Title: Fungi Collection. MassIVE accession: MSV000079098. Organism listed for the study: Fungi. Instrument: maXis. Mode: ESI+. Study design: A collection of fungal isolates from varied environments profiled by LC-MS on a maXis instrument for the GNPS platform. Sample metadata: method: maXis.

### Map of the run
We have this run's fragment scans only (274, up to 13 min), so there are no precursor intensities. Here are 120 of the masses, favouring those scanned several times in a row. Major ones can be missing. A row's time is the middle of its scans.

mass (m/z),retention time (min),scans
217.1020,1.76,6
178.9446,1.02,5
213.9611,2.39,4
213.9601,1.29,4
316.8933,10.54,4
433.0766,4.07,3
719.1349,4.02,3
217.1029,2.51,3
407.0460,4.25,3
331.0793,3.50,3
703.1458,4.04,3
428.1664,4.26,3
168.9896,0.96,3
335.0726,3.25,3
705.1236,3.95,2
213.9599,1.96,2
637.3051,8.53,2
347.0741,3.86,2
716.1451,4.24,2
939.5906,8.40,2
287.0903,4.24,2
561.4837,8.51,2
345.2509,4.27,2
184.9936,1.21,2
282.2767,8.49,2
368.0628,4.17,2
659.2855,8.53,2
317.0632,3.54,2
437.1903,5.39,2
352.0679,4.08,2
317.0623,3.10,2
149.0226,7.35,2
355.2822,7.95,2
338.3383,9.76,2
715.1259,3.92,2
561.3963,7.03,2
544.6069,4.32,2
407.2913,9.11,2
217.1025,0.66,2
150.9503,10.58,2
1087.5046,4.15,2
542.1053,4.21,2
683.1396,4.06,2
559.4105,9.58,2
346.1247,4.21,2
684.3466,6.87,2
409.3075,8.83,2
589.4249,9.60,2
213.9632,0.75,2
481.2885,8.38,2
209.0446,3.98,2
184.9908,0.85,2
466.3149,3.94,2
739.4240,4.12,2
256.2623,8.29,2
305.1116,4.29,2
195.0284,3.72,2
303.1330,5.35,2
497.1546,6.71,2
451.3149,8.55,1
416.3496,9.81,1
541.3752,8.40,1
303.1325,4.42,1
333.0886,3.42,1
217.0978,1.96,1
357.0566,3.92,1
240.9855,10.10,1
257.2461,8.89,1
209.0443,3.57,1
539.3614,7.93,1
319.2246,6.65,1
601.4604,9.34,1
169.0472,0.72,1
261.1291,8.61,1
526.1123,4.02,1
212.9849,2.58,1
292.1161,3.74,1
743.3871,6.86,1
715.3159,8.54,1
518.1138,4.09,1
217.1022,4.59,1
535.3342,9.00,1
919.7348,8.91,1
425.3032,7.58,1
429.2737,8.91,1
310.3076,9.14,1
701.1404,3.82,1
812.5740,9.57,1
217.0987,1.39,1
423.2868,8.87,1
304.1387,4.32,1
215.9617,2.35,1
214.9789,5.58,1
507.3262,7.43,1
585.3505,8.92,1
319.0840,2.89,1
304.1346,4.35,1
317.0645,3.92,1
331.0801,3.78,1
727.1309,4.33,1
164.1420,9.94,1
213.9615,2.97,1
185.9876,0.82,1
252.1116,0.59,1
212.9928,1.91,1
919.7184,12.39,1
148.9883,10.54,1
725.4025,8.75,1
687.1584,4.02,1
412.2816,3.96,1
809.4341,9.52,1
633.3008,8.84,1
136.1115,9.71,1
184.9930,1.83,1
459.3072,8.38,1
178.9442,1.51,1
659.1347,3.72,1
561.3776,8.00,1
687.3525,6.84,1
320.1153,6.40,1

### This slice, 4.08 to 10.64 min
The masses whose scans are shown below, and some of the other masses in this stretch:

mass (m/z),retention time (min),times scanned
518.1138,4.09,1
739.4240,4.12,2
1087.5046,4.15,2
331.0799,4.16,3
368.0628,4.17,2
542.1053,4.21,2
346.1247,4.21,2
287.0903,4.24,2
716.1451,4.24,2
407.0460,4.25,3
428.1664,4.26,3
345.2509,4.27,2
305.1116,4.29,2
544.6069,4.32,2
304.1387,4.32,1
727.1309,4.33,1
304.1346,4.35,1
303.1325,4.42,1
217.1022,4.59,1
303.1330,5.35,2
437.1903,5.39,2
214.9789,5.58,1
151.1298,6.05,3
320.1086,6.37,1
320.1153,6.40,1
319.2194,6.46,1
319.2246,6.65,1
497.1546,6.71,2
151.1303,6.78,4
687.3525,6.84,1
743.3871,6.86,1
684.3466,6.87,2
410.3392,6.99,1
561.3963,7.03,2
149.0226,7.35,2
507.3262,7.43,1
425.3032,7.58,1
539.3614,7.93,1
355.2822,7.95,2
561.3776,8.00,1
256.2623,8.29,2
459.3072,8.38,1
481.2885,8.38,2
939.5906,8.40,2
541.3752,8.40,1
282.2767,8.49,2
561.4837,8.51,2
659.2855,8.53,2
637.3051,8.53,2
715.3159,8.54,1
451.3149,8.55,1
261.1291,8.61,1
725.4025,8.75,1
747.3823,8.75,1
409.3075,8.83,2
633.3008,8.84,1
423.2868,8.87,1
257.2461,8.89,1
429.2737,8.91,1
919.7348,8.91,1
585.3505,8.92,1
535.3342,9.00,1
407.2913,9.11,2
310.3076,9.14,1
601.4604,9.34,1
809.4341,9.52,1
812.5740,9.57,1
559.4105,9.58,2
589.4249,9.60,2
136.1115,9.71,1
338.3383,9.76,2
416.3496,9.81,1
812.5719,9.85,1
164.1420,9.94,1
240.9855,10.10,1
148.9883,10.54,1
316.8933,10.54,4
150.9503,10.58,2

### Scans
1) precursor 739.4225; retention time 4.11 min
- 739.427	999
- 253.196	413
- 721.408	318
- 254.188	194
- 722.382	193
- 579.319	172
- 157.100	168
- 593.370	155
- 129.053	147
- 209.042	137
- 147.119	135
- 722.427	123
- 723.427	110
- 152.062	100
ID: Best ion formula, uncertain: C39H63O13+.
Assigned peaks: 129.053 = C6H9O3+; 157.100 = C12H13+; 209.042 = C10H9O5+; 253.196 = C19H25+; 579.319 = C31H47O10+ (loss of C8H16O3); 593.370 = C33H53O9+ (loss of C6H10O4); 721.408 = C39H61O12+ (loss of H2O); 739.427 = C39H63O13+ precursor

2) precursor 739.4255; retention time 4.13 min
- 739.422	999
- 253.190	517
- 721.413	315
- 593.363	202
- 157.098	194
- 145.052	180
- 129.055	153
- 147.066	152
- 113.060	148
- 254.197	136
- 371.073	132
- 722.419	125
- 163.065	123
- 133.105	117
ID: Best ion formula, uncertain: C39H63O13+.
Possible structures for C39H62O13 [M+H]+ (probability): Melongoside F, CC1CCC2(OC1)OC1CC3C4CC=C5CC(OC6OC(CO)C(O)C(O)C6OC6OC(CO)C(O)C(O)C6O)CCC5(C)C4CCC3(C)C1C2C 22%; Funkioside C, CC1CCC2(OC1)OC1CC3C4CC=C5CC(OC6OC(CO)C(OC7OC(CO)C(O)C(O)C7O)C(O)C6O)CCC5(C)C4CCC3(C)C1C2C 15%; other 63%
Assigned peaks: 113.060 = C6H9O2+; 129.055 = C6H9O3+; 147.066 = C6H11O4+; 593.363 = C33H53O9+ (loss of C6H10O4); 721.413 = C39H61O12+ (loss of H2O); 739.422 = C39H63O13+ precursor

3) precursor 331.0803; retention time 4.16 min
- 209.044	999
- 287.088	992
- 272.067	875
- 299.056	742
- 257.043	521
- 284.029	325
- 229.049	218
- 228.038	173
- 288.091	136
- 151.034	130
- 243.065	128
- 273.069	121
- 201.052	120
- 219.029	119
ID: [M+H-H2O]+ of C17H16O8; a weak lead is Hydroxysulochrin, COC(=O)c1cc(O)cc(OC)c1C(=O)c1c(O)cc(CO)cc1O or something close to it.
Possible structures for C17H16O8 [M+H-H2O]+ (probability): Hydroxysulochrin, COC(=O)c1cc(O)cc(OC)c1C(=O)c1c(O)cc(CO)cc1O 28%; other 72%
Assigned peaks: 209.044 = C10H9O5+ (loss of C7H6O2); 219.029 = C11H7O5+ (loss of C6H8O2); 229.049 = C13H9O4+ (loss of C4H6O3); 243.065 = C14H11O4+ (loss of C3H4O3); 257.043 = C14H9O5+ (loss of C3H6O2); 287.088 = C16H15O5+ (loss of CO2); 299.056 = C16H11O6+ (loss of CH4O)

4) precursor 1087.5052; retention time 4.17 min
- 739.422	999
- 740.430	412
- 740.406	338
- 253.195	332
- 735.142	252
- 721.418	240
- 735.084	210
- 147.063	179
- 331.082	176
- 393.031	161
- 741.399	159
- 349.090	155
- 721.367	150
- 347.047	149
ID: Best ion formula, uncertain: C51H84KO22+.
Possible structures for C51H84O22 [M+K]+ (probability): Protodioscin, CC(CCC1(O)OC2CC3C4CC=C5CC(OC6OC(CO)C(OC7OC(C)C(O)C(O)C7O)C(O)C6OC6OC(C)C(O)C(O)C6O)CCC5(C)C4CCC3(C)C2C1C)COC1OC(CO)C(O)C(O)C1O 26%; other 74%
Assigned peaks: 253.195 = C19H25+; 721.367 = C34H57O16+; 735.142 = C27H36KO21+

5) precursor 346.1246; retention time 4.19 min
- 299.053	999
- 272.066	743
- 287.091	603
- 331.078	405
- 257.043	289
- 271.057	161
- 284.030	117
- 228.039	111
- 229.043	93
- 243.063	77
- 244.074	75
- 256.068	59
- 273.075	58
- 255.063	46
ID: Tentative formulas, best first: C11H25NO9P+, score 0.11. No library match.

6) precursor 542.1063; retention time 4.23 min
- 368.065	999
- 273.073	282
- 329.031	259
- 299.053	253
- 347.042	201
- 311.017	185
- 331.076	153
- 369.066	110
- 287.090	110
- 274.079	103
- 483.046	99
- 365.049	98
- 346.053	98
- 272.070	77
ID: Tentative formulas, best first: C29H20NO10+, score 0.20; C17H24N3O17+, score 0.10. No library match.

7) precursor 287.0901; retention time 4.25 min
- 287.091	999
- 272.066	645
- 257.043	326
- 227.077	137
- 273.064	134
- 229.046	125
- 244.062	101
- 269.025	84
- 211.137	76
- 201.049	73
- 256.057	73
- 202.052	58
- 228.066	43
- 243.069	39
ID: Likely formula C16H14O5 ([M+H]+, ion C16H15O5+).
Assigned peaks: 257.043 = C14H9O5+ (loss of C2H6); 287.091 = C16H15O5+ precursor

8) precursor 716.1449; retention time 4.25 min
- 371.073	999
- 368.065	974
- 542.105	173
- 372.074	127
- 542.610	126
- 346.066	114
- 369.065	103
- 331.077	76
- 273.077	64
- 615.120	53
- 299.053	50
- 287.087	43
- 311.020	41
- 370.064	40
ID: Tentative formulas, best first: C32H30NO18+, score 0.09. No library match.

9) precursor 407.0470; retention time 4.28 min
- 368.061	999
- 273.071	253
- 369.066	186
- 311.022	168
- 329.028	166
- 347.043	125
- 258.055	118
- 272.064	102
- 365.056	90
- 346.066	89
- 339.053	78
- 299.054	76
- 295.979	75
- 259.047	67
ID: Formula: undetermined. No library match.

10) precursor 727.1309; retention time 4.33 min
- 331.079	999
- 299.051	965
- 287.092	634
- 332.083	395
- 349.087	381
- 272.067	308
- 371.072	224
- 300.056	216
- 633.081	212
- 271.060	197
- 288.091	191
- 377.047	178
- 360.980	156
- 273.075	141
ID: Tentative formulas, best first: C30H31O21+, score 0.29; C37H27O16+, score 0.13. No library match.

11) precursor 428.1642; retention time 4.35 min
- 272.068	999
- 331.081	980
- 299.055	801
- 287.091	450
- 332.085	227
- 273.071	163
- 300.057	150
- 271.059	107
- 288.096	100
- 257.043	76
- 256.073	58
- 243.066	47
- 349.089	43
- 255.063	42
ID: Tentative formulas, best first: C22H26N3O4S+, score 0.30. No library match.

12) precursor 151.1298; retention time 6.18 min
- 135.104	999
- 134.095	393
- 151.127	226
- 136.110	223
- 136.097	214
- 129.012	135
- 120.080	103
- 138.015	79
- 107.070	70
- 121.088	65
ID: Formula: undetermined. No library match.

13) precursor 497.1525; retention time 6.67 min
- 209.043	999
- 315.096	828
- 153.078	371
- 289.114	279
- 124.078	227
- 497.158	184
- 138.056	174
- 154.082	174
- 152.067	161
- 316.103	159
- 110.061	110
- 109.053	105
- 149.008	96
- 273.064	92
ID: Likely formula C25H24N2O9 ([M+H]+, ion C25H25N2O9+). Likely class: Benzene and substituted derivatives.
Assigned peaks: 110.061 = C6H8NO+; 138.056 = C7H8NO2+; 149.008 = C4H5O6+; 209.043 = C10H9O5+; 273.064 = C17H9N2O2+; 315.096 = C16H15N2O5+ (loss of C9H10O4); 497.158 = C25H25N2O9+ precursor

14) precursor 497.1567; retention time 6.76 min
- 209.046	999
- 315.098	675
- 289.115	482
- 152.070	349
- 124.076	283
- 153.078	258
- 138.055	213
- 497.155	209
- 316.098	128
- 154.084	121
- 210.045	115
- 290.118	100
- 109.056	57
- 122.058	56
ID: Likely formula C25H24N2O9 ([M+H]+, ion C25H25N2O9+). Likely class: Benzene and substituted derivatives.
Assigned peaks: 122.058 = C7H8NO+; 124.076 = C7H10NO+; 138.055 = C7H8NO2+; 152.070 = C8H10NO2+; 209.046 = C10H9O5+; 316.098 = C20H14NO3+ (loss of C5H11NO6); 497.155 = C25H25N2O9+ precursor

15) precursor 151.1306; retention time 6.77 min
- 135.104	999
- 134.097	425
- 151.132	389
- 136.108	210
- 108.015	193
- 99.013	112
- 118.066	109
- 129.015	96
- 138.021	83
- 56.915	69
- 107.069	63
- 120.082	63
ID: By mass alone: 107.069 C4H11O3+. Formula: undetermined. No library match.

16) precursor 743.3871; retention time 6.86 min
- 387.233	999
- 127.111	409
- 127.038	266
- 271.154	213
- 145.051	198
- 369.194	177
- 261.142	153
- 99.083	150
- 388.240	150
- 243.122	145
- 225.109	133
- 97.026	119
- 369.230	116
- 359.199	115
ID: Formula: undetermined. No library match.

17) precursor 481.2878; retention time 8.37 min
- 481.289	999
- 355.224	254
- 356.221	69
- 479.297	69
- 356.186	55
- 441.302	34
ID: Likely formula C28H42O5 ([M+Na]+, ion C28H42NaO5+). A better scan would help confirm this.
Possible structures for C28H42O5 [M+Na]+ (probability): Chaxine B, CC(C)C(C)C=CC(C)C1CCC2C(=CC(=O)OC3(C)CCC(O)CC3=O)C(=O)CCC21C 29%; other 71%
Assigned peaks: 441.302 = C28H41O4+ (loss of HNaO); 481.289 = C28H42NaO5+ precursor

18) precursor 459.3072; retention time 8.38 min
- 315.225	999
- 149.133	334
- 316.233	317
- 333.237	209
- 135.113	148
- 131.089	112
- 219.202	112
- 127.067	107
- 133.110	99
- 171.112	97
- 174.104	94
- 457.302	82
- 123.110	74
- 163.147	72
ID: Elutes with scan 17, and the two masses fit one molecule, C28H42O5, as [M+Na]+ there and [M+H]+ here. That would make the ion C28H43O5+.

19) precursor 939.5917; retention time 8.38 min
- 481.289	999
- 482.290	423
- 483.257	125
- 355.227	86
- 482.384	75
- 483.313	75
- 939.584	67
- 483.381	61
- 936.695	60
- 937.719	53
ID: Elutes with scan 17, and the two masses fit one molecule, C28H42O5, as [M+Na]+ there and [2M+Na]+ here. The ion is then C56H84NaO10+.

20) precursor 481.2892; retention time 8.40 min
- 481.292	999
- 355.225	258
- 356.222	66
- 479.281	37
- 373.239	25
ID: Likely formula C28H42O5 ([M+Na]+, ion C28H42NaO5+).
Assigned peaks: 373.239 = C23H33O4+ (loss of C5H9NaO); 481.292 = C28H42NaO5+ precursor

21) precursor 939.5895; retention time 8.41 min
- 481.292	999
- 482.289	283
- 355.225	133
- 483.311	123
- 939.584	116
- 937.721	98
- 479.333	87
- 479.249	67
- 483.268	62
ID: Comes out with scan 17, and the two masses fit one molecule, C28H42O5, as [M+Na]+ there and [2M+Na]+ here. The ion is then C56H84NaO10+.

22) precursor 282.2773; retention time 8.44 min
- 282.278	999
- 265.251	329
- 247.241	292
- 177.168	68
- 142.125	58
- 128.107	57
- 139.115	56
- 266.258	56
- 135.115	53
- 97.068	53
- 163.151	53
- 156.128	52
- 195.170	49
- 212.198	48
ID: Likely formula C18H35NO ([M+H]+, ion C18H36NO+).
Assigned peaks: 128.107 = C7H14NO+ (loss of C11H22); 247.241 = C18H31+ (loss of H2O + NH3); 265.251 = C18H33O+ (loss of NH3); 282.278 = C18H36NO+ precursor

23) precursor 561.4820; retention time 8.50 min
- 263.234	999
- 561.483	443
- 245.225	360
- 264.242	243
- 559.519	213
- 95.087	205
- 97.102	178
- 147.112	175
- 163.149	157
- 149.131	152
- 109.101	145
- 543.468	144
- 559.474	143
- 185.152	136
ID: Best ion formula, uncertain: C36H65O4+.
Assigned peaks: 97.102 = C7H13+; 109.101 = C8H13+; 149.131 = C11H17+; 163.149 = C12H19+; 185.152 = C11H21O2+; 245.225 = C18H29+; 263.234 = C18H31O+; 561.483 = C36H65O4+ precursor

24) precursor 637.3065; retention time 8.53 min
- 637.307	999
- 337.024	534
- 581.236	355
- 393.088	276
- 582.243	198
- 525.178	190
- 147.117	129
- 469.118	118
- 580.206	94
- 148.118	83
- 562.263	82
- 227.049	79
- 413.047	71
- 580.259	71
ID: Best ion formula, uncertain: C33H51O8P2+.
Possible structures for C33H50O8P2 [M+H]+ (probability): CC(C)(C)c1ccc(OP2(=O)OCC3(CO2)COP(=O)(Oc2ccc(C(C)(C)C)cc2C(C)(C)C)OC3)c(C(C)(C)C)c1 47%; other 53%
Assigned peaks: 147.117 = C11H15+; 393.088 = C15H23O8P2+; 469.118 = C21H27O8P2+ (loss of C12H24); 525.178 = C25H35O8P2+ (loss of C8H16); 637.307 = C33H51O8P2+ precursor

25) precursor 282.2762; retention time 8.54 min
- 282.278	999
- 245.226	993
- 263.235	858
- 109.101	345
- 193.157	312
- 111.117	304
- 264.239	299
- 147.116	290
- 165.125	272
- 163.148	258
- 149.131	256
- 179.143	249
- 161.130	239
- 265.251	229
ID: Best ion formula, uncertain: C18H36NO+. A better scan would help confirm this. Some main peaks are unassigned, so the spectrum may be mixed.

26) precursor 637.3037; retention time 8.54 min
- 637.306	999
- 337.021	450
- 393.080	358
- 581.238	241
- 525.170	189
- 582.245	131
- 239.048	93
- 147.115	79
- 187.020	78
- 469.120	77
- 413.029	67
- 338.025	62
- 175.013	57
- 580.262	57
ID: Best ion formula, uncertain: C23H46N6NaO13+.
Possible structures for C23H46N6O13 [M+Na]+ (probability): Neomycin, NCC1OC(OC2C(CO)OC(OC3C(O)C(N)CC(N)C3OC3OC(CN)C(O)C(O)C3N)C2O)C(N)C(O)C1O 22%; other 78%
Assigned peaks: 580.262 = C22H43N3NaO13+ (loss of CH3N3); 581.238 = C19H38N6NaO13+ (loss of C4H8); 637.306 = C23H46N6NaO13+ precursor

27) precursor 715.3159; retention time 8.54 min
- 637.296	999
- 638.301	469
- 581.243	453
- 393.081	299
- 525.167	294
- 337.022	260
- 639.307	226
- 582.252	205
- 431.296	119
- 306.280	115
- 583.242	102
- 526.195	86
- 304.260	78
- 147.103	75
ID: Formula: undetermined. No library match.

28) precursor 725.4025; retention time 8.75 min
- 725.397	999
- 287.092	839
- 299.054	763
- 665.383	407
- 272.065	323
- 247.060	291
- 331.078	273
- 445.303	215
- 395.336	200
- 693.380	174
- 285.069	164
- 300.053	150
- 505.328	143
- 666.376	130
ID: Mass differences fit CH4O to 693.380, C2H4O2 to 665.383. Formula: undetermined. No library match.

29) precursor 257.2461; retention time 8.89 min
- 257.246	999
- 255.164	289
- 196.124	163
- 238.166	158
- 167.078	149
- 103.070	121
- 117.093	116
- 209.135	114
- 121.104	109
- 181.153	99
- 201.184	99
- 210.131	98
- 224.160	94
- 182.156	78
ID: Mass differences fit C4H8 to 201.184. Formula: undetermined. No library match.

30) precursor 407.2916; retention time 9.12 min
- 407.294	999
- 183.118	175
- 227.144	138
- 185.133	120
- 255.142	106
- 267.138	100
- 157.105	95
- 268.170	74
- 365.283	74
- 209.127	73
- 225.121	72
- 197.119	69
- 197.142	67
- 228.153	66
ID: Mass differences fit C2H2O to 365.283. Formula: undetermined. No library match.

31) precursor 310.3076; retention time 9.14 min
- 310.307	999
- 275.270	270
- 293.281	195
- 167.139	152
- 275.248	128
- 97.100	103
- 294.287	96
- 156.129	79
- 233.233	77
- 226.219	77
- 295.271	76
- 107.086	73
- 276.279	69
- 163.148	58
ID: Best ion formula, uncertain: C20H40NO+. A better scan would help confirm this.

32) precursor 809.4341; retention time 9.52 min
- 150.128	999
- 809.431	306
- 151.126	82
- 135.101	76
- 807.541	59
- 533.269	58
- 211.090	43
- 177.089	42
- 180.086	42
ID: By mass alone: 150.128 C10H16N+, 135.101 C6H15O3+. Formula: undetermined. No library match.

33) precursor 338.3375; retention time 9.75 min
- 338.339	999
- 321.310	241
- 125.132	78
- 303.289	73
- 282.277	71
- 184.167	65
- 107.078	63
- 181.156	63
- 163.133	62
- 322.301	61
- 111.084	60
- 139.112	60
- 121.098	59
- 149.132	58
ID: Best ion formula, uncertain: C22H44NO+. A better scan would help confirm this.

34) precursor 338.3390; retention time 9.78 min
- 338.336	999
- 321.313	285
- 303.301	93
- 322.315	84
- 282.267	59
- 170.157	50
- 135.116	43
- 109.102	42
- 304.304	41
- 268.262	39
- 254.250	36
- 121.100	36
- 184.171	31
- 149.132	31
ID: Mass differences fit NH3 to 321.313, H2O + NH3 to 303.301. Tentative formulas, best first: C22H44NO+, score 0.74. If right, neutral C22H43NO, [M+H]+. If C22H44NO+: assigned ions: 321.313 C22H41O+, 303.301 C22H39+, 268.262 C17H34NO+, 254.250 C16H32NO+, 184.171 C11H22NO+, 149.132 C11H17+, 135.116 C10H15+, 121.100 C9H13+, 109.102 C8H13+. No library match.

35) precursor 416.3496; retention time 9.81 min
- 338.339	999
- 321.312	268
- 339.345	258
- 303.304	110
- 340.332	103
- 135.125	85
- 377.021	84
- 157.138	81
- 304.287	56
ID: Tentative formulas, best first: C27H46NO2+, score 0.56. If right, neutral C27H45NO2, [M+H]+. If C27H46NO2+: peaks explained: 321.312 C22H41O+, 303.304 C22H39+. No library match.

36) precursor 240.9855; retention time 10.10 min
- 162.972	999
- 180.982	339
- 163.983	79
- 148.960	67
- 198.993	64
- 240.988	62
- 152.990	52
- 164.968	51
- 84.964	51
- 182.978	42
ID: Reads as inorganic or metal-containing ion.

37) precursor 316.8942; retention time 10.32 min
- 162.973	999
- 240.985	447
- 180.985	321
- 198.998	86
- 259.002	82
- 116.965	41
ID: Reads as inorganic or metal-containing ion.

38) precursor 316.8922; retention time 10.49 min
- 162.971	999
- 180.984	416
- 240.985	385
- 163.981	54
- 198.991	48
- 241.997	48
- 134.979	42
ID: Reads as inorganic or metal-containing ion.

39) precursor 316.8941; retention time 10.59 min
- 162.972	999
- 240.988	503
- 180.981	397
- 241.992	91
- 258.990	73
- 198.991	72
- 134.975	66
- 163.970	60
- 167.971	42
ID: Reads as inorganic or metal-containing ion.

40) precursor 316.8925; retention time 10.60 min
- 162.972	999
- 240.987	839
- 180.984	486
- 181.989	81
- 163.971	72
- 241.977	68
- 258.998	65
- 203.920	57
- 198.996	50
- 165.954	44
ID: Reads as inorganic or metal-containing ion.

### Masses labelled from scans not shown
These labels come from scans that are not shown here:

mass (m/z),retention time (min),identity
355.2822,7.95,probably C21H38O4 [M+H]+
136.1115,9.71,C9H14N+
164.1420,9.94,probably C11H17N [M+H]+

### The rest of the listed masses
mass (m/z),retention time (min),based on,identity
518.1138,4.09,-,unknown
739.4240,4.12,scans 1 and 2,tentatively C39H63O13+
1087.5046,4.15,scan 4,tentatively C51H84KO22+
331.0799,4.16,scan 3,"tentatively Hydroxysulochrin or an isomer, C17H16O8 [M+H-H2O]+"
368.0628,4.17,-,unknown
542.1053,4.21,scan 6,unknown
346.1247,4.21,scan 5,unknown
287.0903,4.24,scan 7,probably C16H14O5 [M+H]+
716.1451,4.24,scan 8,unknown
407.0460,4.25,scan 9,unknown
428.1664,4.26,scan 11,unknown
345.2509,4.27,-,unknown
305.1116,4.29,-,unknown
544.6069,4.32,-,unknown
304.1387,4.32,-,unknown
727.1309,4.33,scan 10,unknown
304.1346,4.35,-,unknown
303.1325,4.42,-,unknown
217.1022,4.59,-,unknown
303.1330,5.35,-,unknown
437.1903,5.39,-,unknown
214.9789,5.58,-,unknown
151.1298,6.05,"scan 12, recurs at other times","unknown (perhaps background, or a peak's tail)"
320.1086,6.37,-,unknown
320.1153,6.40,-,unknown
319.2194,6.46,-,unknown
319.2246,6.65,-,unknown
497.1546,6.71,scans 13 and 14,probably C25H24N2O9 [M+H]+
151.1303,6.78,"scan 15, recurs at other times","unknown (perhaps background, or a peak's tail)"
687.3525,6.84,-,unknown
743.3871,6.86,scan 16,unknown
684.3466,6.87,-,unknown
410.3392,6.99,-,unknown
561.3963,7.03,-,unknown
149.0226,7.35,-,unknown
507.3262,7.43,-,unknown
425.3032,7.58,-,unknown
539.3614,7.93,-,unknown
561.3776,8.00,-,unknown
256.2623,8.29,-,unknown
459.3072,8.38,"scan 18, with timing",probably [M+H]+ of the molecule that gives 481.2885 (C28H42O5)
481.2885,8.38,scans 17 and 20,probably C28H42O5 [M+Na]+
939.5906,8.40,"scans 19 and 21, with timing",probably [2M+Na]+ of the molecule that gives 481.2885 (C28H42O5)
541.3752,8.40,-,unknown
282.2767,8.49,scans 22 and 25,probably C18H35NO [M+H]+
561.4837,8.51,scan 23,tentatively C36H65O4+
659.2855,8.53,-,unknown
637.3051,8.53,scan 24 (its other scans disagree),tentatively C33H51O8P2+
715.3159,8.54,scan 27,unknown
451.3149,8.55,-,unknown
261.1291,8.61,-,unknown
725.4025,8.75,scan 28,unknown
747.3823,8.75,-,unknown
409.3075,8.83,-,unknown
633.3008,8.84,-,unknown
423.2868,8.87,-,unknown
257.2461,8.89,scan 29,unknown
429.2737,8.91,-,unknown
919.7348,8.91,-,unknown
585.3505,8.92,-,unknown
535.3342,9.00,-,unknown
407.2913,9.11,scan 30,unknown
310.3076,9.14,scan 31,tentatively C20H40NO+
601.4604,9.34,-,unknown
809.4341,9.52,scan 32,unknown
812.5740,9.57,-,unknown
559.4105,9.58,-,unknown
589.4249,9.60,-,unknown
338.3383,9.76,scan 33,tentatively C22H44NO+
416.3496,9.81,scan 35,unknown
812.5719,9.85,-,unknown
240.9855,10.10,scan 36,probably an inorganic or metal-containing ion
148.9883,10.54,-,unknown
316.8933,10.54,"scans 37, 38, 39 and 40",probably an inorganic or metal-containing ion
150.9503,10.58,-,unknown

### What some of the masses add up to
- At 8.38 min, 3 masses probably come from one molecule, C28H42O5: 481.2885 [M+Na]+, 459.3072 [M+H]+ and 939.5906 [2M+Na]+.